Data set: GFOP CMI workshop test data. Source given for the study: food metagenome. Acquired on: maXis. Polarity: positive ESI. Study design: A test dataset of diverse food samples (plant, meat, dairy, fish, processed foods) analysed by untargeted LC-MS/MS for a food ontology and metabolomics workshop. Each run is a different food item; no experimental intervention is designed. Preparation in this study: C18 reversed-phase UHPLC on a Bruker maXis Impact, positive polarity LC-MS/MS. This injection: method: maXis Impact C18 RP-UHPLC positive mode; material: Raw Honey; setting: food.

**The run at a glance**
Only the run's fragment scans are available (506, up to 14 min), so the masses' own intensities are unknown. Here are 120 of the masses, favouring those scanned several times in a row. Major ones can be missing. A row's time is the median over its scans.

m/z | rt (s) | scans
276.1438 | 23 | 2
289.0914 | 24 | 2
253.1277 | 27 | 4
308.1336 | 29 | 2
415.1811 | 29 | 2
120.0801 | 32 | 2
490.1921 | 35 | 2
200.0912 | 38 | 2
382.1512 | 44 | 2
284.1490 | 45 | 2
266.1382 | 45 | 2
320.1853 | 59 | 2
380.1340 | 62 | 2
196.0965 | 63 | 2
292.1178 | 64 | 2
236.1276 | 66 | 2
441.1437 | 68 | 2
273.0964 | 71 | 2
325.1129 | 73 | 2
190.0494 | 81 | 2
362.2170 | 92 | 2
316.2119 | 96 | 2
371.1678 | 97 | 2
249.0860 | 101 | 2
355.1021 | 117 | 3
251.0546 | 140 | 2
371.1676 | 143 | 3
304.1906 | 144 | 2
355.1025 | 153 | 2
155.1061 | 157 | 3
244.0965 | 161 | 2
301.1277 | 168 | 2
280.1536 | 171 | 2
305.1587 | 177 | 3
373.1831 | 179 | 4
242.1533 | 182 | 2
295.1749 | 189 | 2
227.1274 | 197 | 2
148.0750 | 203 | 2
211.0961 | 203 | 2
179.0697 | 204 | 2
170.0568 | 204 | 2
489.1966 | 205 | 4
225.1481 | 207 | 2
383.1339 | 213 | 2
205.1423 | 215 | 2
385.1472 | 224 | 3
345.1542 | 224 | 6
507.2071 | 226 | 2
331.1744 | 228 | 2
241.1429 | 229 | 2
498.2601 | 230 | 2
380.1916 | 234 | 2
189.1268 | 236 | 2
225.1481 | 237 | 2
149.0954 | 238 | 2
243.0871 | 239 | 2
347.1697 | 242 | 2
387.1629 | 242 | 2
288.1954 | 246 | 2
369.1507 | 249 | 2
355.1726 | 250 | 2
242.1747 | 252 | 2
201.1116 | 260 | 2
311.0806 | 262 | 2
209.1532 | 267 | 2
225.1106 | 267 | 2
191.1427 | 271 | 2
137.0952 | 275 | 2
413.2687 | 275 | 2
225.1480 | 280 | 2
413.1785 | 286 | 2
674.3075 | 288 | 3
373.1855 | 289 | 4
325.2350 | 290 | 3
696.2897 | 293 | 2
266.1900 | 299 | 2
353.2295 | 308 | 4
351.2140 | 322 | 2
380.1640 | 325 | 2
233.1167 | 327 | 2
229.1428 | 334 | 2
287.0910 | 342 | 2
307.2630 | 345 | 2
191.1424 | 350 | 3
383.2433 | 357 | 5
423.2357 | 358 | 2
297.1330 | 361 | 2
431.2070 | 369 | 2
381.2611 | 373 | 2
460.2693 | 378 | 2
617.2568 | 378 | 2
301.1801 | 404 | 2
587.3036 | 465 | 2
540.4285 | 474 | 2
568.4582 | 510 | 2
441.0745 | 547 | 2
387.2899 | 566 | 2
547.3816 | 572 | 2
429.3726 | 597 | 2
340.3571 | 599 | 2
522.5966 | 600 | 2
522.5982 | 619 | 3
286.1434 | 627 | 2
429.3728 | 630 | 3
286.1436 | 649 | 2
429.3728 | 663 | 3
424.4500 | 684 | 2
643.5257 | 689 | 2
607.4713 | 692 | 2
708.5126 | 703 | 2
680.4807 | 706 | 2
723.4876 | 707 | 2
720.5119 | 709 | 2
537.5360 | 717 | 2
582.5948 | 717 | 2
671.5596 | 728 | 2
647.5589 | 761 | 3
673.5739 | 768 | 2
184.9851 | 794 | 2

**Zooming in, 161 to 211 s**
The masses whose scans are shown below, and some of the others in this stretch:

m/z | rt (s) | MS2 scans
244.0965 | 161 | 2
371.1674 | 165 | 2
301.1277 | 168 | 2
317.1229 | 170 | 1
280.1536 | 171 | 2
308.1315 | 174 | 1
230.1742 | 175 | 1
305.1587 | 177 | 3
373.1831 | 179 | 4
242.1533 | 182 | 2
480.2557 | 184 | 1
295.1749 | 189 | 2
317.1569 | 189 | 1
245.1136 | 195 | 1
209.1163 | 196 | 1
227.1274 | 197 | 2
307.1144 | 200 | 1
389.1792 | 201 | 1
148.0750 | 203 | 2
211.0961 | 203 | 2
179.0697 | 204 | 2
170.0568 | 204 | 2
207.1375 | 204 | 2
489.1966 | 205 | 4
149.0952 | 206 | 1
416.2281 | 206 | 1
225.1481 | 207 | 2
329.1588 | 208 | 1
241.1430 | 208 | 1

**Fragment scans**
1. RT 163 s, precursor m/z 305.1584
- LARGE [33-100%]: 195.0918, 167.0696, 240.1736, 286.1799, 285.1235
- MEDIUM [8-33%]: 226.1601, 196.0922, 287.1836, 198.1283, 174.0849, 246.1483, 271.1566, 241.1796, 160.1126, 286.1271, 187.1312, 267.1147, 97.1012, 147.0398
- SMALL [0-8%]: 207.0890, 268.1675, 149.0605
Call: Fragments with one fitting formula: 97.1012 C7H13+.

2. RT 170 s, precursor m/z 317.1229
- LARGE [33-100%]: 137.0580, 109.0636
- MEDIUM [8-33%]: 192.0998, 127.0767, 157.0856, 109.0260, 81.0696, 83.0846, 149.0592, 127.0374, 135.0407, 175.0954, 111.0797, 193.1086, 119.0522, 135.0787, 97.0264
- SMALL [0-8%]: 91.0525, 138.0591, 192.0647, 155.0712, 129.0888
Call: Likely formula C14H20O8 ([M+H]+, ion C14H21O8+).

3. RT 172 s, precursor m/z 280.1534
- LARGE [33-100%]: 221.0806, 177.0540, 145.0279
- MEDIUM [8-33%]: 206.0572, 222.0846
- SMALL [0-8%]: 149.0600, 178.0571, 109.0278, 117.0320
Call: Tentatively Feruloylcholine, COc1cc(C=CC(=O)OCC[N+](C)(C)C)ccc1O or a related isomer (C15H22NO4, [M]+). Class: Cinnamic acids and derivatives.
Annotated peaks:
- 221.0806 = C12H13O4+ (loss of C3H9N)
- 206.0572 = C11H10O4+•
- 177.0540 = C10H9O3+ (loss of C5H13NO)
- 149.0600 = C9H9O2+ (loss of C6H13NO2)
- 145.0279 = C9H5O2+
- 117.0320 = C8H5O+ (loss of C7H17NO3)
- 109.0278 = C6H5O2+ (loss of C9H17NO2)
Ranked candidates for C15H22NO4 [M]+:
- Feruloylcholine, COc1cc(C=CC(=O)OCC[N+](C)(C)C)ccc1O: 0.45
- COc1ccc(C=CC(=O)OCC[N+](C)(C)C)cc1O: 0.05
- not listed: 0.50

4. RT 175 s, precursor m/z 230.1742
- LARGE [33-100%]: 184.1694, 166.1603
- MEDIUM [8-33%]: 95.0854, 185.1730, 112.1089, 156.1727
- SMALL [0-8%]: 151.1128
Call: Best ion formula, uncertain: C12H24NO3+. The call may need more than this one scan.
Annotated peaks:
- 184.1694 = C11H22NO+ (loss of CH2O2)
- 95.0854 = C7H11+ (loss of C5H13NO3)

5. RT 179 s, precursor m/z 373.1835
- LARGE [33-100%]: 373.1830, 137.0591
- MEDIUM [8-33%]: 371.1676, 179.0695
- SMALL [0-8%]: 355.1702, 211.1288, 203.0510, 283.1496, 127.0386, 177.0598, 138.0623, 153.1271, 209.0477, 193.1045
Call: Neutral losses: H2O to 355.1702, C6H10O5 to 211.1288. Formula candidates: C16H30NaO8+ 0.60; C22H29O3S+ 0.32. The first would be C16H30O8 as [M+Na]+. If C16H30NaO8+: peaks explained: 355.1702 C16H28NaO7+, 283.1496 C13H24NaO5+, 211.1288 C10H20NaO3+, 203.0510 C6H12NaO6+, 179.0695 C10H11O3+, 153.1271 C10H17O+, 137.0591 C8H9O2+, 127.0386 C6H7O3+.

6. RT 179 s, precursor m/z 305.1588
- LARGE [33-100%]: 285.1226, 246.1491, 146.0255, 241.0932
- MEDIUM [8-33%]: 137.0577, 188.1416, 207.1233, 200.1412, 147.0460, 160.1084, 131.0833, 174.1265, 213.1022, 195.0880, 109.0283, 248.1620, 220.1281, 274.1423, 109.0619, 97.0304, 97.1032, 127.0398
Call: Fragments with one fitting formula: 174.1265 C12H16N+, 109.0283 C6H5O2+.

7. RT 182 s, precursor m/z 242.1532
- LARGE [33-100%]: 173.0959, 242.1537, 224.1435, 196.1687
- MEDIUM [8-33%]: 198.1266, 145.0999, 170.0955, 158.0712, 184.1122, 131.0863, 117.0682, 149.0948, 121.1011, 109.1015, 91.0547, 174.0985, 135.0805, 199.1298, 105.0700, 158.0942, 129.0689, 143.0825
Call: The ion is C16H20NO+.
Annotated peaks:
- 242.1537 = precursor
- 224.1435 = C16H18N+ (loss of H2O)
- 198.1266 = C14H16N+ (loss of C2H4O)
- 184.1122 = C13H14N+ (loss of C3H6O)
- 173.0959 = C12H13O+ (loss of C4H7N)
- 170.0955 = C12H12N+ (loss of C4H8O)
- 158.0712 = C11H10O+•
- 149.0948 = C10H13O+ (loss of C6H7N)
- 145.0999 = C11H13+ (loss of C5H7NO)
- 135.0805 = C9H11O+ (loss of C7H9N)
- 129.0689 = C10H9+ (loss of C6H11NO)
- 121.1011 = C9H13+ (loss of C7H7NO)
- 109.1015 = C8H13+ (loss of C8H7NO)
- 105.0700 = C8H9+ (loss of C8H11NO)
- 91.0547 = C7H7+ (loss of C9H13NO)

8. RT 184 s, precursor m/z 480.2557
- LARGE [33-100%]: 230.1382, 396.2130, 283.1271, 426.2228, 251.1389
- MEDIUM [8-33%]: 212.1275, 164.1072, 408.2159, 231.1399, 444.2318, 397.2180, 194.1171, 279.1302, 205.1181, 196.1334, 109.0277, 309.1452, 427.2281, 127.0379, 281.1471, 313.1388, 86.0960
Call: Neutral losses: 2 H2O to 444.2318, 3 H2O to 426.2228. Fragments with one fitting formula: 164.1072 C10H14NO+, 86.0960 C5H12N+.

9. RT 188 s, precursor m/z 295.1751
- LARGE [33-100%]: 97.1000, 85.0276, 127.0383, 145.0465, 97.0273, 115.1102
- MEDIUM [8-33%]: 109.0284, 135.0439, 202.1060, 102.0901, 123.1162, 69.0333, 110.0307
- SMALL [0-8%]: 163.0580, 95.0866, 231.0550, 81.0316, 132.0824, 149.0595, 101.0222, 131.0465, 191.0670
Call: Likely formula C13H26O7 ([M+H]+, ion C13H27O7+). Class: Fatty Acyls.
Annotated peaks:
- 149.0595 = C9H9O2+
- 135.0439 = C8H7O2+
- 127.0383 = C6H7O3+
- 123.1162 = C9H15+
- 115.1102 = C7H15O+ (loss of C6H12O6)
- 109.0284 = C6H5O2+
- 101.0222 = C4H5O3+
- 97.1000 = C7H13+ (loss of C6H14O7)
- 97.0273 = C5H5O2+
- 85.0276 = C4H5O2+
- 69.0333 = C4H5O+

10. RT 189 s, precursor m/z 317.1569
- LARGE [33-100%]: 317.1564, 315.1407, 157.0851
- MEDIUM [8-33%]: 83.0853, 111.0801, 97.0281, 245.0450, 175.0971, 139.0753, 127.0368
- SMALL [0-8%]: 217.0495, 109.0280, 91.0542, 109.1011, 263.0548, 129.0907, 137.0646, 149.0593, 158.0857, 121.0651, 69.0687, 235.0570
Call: Elutes with scan 9, and the two masses fit one molecule, C13H26O7, as [M+H]+ there and [M+Na]+ here. So this ion is probably C13H26NaO7+.
Annotated peaks:
- 317.1564 = precursor
- 157.0851 = C8H13O3+
- 149.0593 = C9H9O2+
- 139.0753 = C8H11O2+
- 129.0907 = C7H13O2+ (loss of C6H13NaO5)
- 127.0368 = C4H8NaO3+ (loss of C9H18O4)
- 121.0651 = C8H9O+
- 111.0801 = C7H11O+
- 109.1011 = C8H13+
- 109.0280 = C6H5O2+
- 97.0281 = C5H5O2+
- 91.0542 = C7H7+
- 83.0853 = C6H11+
- 69.0687 = C5H9+

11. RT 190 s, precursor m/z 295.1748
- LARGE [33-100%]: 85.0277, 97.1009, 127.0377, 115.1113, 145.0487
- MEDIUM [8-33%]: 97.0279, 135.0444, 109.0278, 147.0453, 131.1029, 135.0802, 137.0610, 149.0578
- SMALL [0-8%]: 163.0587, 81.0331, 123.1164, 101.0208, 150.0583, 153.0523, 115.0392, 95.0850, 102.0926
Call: Likely formula C13H26O7 ([M+H]+, ion C13H27O7+). Class: Fatty Acyls.
Annotated peaks:
- 163.0587 = C6H11O5+ (loss of C7H16O2)
- 145.0487 = C6H9O4+
- 135.0802 = C9H11O+
- 135.0444 = C8H7O2+
- 127.0377 = C6H7O3+
- 123.1164 = C9H15+
- 115.1113 = C7H15O+ (loss of C6H12O6)
- 115.0392 = C5H7O3+
- 109.0278 = C6H5O2+
- 97.1009 = C7H13+ (loss of C6H14O7)
- 97.0279 = C5H5O2+
- 95.0850 = C7H11+
- 85.0277 = C4H5O2+
- 81.0331 = C5H5O+

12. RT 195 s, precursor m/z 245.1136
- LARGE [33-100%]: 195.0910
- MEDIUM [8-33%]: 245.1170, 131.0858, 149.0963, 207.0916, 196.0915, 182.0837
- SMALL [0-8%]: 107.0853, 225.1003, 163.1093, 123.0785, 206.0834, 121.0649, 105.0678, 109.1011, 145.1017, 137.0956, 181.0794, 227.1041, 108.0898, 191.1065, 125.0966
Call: Fragments with one fitting formula: 149.0963 C10H13O+, 131.0858 C10H11+, 121.0649 C8H9O+, 109.1011 C8H13+, 107.0853 C8H11+.

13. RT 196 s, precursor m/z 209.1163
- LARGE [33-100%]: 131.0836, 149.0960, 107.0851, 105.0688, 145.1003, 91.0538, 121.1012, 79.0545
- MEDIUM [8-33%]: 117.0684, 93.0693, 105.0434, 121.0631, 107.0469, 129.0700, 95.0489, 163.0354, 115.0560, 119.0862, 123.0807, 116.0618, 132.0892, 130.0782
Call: The ion is C12H17O3+.
Annotated peaks:
- 149.0960 = C10H13O+ (loss of C2H4O2)
- 145.1003 = C11H13+ (loss of CH2O2 + H2O)
- 129.0700 = C10H9+
- 123.0807 = C8H11O+ (loss of C4H6O2)
- 121.1012 = C9H13+ (loss of C3H4O3)
- 117.0684 = C9H9+ (loss of C3H8O3)
- 116.0618 = C9H8+•
- 107.0851 = C8H11+ (loss of C4H6O3)
- 105.0688 = C8H9+ (loss of C4H8O3)
- 95.0489 = C6H7O+ (loss of C6H10O2)
- 93.0693 = C7H9+ (loss of C5H8O3)
- 91.0538 = C7H7+ (loss of C5H10O3)
- 79.0545 = C6H7+ (loss of C6H10O3)

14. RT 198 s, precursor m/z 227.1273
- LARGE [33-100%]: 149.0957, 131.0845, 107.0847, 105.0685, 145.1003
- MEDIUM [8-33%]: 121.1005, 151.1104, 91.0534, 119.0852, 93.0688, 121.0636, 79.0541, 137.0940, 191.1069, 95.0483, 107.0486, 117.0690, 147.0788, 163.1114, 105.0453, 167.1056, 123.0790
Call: Neutral formula C12H18O4 ([M+H]+); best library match 12-hydroxyjasmonic acid, SMILES O=C(O)CC1CCC(=O)C1CC=CCCO. Class: Lipids and lipid-like molecules / Fatty Acyls.
Annotated peaks:
- 191.1069 = C12H15O2+ (loss of 2 H2O)
- 167.1056 = C10H15O2+ from *C1CCC(=O)C1CC=CCCO
- 163.1114 = C11H15O+ (loss of CH2O2 + H2O)
- 149.0957 = C10H13O+ (loss of C2H6O3)
- 145.1003 = C11H13+
- 131.0845 = C10H11+
- 123.0790 = C8H11O+ (loss of C4H8O3)
- 121.1005 = C9H13+ (loss of C3H6O4)
- 121.0636 = C8H9O+ (loss of C4H10O3)
- 119.0852 = C9H11+ (loss of C3H8O4)
- 117.0690 = C9H9+
- 107.0847 = C8H11+ (loss of C4H8O4)
- 107.0486 = C7H7O+ (loss of C5H12O3)
- 105.0685 = C8H9+ (loss of C4H10O4)
- 95.0483 = C6H7O+ (loss of C6H12O3)
- 93.0688 = C7H9+ (loss of C5H10O4)
- 91.0534 = C7H7+ (loss of C5H12O4)
- 79.0541 = C6H7+ (loss of C6H12O4)

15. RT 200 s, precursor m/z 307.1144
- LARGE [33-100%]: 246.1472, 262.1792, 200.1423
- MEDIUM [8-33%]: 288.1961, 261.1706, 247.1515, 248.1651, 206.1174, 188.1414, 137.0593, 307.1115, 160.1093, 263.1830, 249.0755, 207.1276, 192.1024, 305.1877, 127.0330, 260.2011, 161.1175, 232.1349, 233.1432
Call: Fragments with one fitting formula: 161.1175 C8H17O3+.

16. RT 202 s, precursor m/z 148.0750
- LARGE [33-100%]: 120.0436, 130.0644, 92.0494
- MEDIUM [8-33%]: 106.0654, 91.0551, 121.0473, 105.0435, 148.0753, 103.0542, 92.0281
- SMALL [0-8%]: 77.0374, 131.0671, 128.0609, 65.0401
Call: Likely formula C9H9NO ([M+H]+, ion C9H10NO+).
Annotated peaks:
- 148.0753 = precursor
- 130.0644 = C9H8N+ (loss of H2O)
- 120.0436 = C7H6NO+ (loss of C2H4)
- 106.0654 = C7H8N+ (loss of C2H2O)
- 103.0542 = C8H7+ (loss of CH3NO)
- 92.0494 = C6H6N+ (loss of C3H4O)
- 77.0374 = C6H5+ (loss of C3H5NO)

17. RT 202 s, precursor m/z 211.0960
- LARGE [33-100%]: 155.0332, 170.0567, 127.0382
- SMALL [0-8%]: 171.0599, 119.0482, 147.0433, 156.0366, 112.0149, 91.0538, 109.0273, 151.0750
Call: Likely formula C11H14O4 ([M+H]+, ion C11H15O4+).
Annotated peaks:
- 170.0567 = C8H10O4+•
- 155.0332 = C7H7O4+ (loss of C4H8)
- 147.0433 = C9H7O2+
- 127.0382 = C6H7O3+ (loss of C5H8O)
- 119.0482 = C8H7O+ (loss of C3H8O3)

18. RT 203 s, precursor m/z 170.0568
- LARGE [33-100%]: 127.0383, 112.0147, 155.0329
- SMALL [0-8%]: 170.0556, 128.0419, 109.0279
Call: Appears at about the same time as scan 16, and the two masses fit one molecule, C9H9NO, as [M+H]+ there and [M+Na]+ here. Without that clue: Formula candidates: C4H13NO4P+ 0.28.

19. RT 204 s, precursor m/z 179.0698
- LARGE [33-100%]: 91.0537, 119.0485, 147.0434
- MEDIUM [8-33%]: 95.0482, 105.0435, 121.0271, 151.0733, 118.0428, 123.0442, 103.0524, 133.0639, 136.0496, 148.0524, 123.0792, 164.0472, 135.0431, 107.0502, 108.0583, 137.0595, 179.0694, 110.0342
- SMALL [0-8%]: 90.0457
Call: Likely formula C10H10O3 ([M+H]+, ion C10H11O3+).
Annotated peaks:
- 179.0694 = precursor
- 147.0434 = C9H7O2+ (loss of CH4O)
- 137.0595 = C8H9O2+ (loss of C2H2O)
- 135.0431 = C8H7O2+ (loss of C2H4O)
- 133.0639 = C9H9O+ (loss of CH2O2)
- 123.0792 = C8H11O+ (loss of C2O2)
- 123.0442 = C7H7O2+ (loss of C3H4O)
- 121.0271 = C7H5O2+ (loss of C3H6O)
- 119.0485 = C8H7O+ (loss of C2H4O2)
- 95.0482 = C6H7O+ (loss of C4H4O2)
- 91.0537 = C7H7+ (loss of C3H4O3)
Ranked candidates for C10H10O3 [M+H]+:
- Coniferyl aldehyde, COc1cc(C=CC=O)ccc1O: 0.12
- 3-(3-hydroxy-4-methoxyphenyl)prop-2-enal, COc1ccc(C=CC=O)cc1O: 0.05
- not listed: 0.83

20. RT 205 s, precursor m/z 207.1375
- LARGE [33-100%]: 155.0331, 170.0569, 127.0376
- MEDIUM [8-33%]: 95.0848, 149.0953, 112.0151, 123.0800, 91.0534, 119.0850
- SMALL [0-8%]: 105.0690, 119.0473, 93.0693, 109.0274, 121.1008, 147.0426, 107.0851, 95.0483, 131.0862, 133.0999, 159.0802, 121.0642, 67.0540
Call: Best ion formula, uncertain: C13H19O2+. Much of the strong signal is not assigned to this ion.

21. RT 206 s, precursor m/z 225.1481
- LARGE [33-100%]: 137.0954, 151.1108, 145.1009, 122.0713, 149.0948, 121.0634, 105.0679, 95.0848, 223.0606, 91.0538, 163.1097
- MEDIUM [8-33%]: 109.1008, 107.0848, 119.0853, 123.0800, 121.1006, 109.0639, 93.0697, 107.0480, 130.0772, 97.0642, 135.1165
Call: Likely formula C13H20O3 ([M+H]+, ion C13H21O3+).
Annotated peaks:
- 151.1108 = C10H15O+ (loss of C3H6O2)
- 149.0948 = C10H13O+ (loss of C3H8O2)
- 145.1009 = C11H13+
- 137.0954 = C9H13O+ (loss of C4H8O2)
- 135.1165 = C10H15+ (loss of C3H6O3)
- 130.0772 = C10H10+•
- 123.0800 = C8H11O+ (loss of C5H10O2)
- 122.0713 = C8H10O+•
- 121.1006 = C9H13+ (loss of C4H8O3)
- 121.0634 = C8H9O+ (loss of C5H12O2)
- 119.0853 = C9H11+ (loss of C4H10O3)
- 109.1008 = C8H13+ (loss of C5H8O3)
- 109.0639 = C7H9O+ (loss of C6H12O2)
- 107.0848 = C8H11+ (loss of C5H10O3)
- 107.0480 = C7H7O+ (loss of C6H14O2)
- 97.0642 = C6H9O+ (loss of C7H12O2)
- 95.0848 = C7H11+ (loss of C6H10O3)
- 93.0697 = C7H9+ (loss of C6H12O3)
- 91.0538 = C7H7+ (loss of C6H14O3)

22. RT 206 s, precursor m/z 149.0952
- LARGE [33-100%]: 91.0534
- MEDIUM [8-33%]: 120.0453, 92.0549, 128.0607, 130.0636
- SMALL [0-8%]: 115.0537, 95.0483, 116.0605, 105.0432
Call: Likely formula C10H12O ([M+H]+, ion C10H13O+).
Annotated peaks:
- 115.0537 = C9H7+
- 91.0534 = C7H7+ (loss of C3H6O)
Ranked candidates for C10H12O [M+H]+:
- Anethole, CC=Cc1ccc(OC)cc1: 0.31
- Butyrophenone, CCCC(=O)c1ccccc1: 0.03
- not listed: 0.66

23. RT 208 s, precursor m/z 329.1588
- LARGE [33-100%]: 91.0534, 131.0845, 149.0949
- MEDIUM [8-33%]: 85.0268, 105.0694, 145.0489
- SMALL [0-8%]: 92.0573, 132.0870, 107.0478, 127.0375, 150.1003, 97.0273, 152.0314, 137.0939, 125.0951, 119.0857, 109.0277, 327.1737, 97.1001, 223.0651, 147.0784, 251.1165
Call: Likely formula C16H24O7 ([M+H]+, ion C16H25O7+).
Annotated peaks:
- 149.0949 = C10H13O+ (loss of C6H12O6)
- 145.0489 = C6H9O4+ (loss of C10H16O3)
- 131.0845 = C10H11+ (loss of C6H14O7)
- 127.0375 = C6H7O3+
- 125.0951 = C8H13O+
- 119.0857 = C9H11+
- 109.0277 = C6H5O2+
- 107.0478 = C7H7O+
- 105.0694 = C8H9+
- 97.0273 = C5H5O2+
- 91.0534 = C7H7+

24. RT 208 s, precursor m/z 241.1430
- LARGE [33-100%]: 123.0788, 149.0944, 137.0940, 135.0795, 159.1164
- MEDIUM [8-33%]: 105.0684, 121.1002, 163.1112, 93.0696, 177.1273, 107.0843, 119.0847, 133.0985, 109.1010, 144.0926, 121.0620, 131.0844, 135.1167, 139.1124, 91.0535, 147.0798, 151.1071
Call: The ion is C13H21O4+.
Annotated peaks:
- 177.1273 = C12H17O+ (loss of CH2O2 + H2O)
- 163.1112 = C11H15O+ (loss of C2H6O3)
- 159.1164 = C12H15+
- 147.0798 = C10H11O+
- 144.0926 = C11H12+•
- 135.1167 = C10H15+ (loss of C3H6O4)
- 135.0795 = C9H11O+ (loss of C4H10O3)
- 131.0844 = C10H11+
- 121.1002 = C9H13+ (loss of C4H8O4)
- 119.0847 = C9H11+ (loss of C4H10O4)
- 109.1010 = C8H13+ (loss of C5H8O4)
- 107.0843 = C8H11+ (loss of C5H10O4)
- 105.0684 = C8H9+ (loss of C5H12O4)
- 93.0696 = C7H9+ (loss of C6H12O4)
- 91.0535 = C7H7+ (loss of C6H14O4)

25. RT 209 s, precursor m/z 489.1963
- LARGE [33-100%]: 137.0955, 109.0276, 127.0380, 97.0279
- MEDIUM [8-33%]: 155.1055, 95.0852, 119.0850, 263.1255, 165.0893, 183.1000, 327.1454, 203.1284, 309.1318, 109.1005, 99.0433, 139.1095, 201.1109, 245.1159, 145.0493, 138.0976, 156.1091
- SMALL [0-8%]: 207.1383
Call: The ion is C22H33O12+.
Annotated peaks:
- 309.1318 = C16H21O6+ (loss of C6H12O6)
- 263.1255 = C15H19O4+
- 245.1159 = C15H17O3+
- 207.1383 = C13H19O2+
- 201.1109 = C10H17O4+
- 183.1000 = C10H15O3+
- 165.0893 = C10H13O2+
- 155.1055 = C9H15O2+
- 145.0493 = C6H9O4+
- 137.0955 = C9H13O+
- 127.0380 = C6H7O3+
- 119.0850 = C9H11+
- 109.1005 = C8H13+
- 109.0276 = C6H5O2+
- 99.0433 = C5H7O2+
- 97.0279 = C5H5O2+
- 95.0852 = C7H11+

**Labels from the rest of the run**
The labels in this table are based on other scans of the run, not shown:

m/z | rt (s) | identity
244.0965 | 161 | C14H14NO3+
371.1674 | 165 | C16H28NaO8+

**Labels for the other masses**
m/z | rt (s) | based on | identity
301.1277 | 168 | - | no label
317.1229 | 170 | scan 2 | probably C14H20O8 [M+H]+
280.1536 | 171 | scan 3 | tentatively Feruloylcholine or an isomer, C15H22NO4 [M]+
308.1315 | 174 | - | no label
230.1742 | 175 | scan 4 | tentatively C12H24NO3+
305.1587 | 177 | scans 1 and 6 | no label
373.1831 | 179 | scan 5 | no label
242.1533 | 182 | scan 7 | C16H20NO+
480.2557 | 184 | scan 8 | no label
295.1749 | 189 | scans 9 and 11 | probably C13H26O7 [M+H]+
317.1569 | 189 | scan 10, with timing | probably [M+Na]+ of the molecule that gives 295.1749 (C13H26O7)
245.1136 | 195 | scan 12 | no label
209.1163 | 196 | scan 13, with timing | probably [M+H-H2O]+ of the molecule that gives 227.1274 (putatively 12-hydroxyjasmonic acid)
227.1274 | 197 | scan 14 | putatively 12-hydroxyjasmonic acid, C12H18O4 [M+H]+
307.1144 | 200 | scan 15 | no label
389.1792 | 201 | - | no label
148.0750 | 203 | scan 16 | probably C9H9NO [M+H]+
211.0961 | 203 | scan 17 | probably C11H14O4 [M+H]+
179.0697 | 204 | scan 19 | probably C10H10O3 [M+H]+
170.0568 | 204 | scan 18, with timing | probably [M+Na]+ of the molecule that gives 148.0750 (C9H9NO)
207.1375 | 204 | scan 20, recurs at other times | tentatively C13H19O2+ (the spectrum may be mixed) (perhaps background, or a peak's tail)
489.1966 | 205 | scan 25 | C22H33O12+
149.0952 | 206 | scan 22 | probably C10H12O [M+H]+
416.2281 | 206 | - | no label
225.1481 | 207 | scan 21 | probably C13H20O3 [M+H]+
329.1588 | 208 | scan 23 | probably C16H24O7 [M+H]+
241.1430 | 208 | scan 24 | C13H21O4+

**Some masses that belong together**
- At 189 s, 2 masses probably come from one molecule, C13H26O7: 295.1749 [M+H]+ and 317.1569 [M+Na]+.
- At 197 s, 2 masses probably come from one molecule, putatively 12-hydroxyjasmonic acid (C12H18O4): 227.1274 [M+H]+ and 209.1163 [M+H-H2O]+.
- At 203 s, 2 masses probably come from one molecule, C9H9NO: 148.0750 [M+H]+ and 170.0568 [M+Na]+.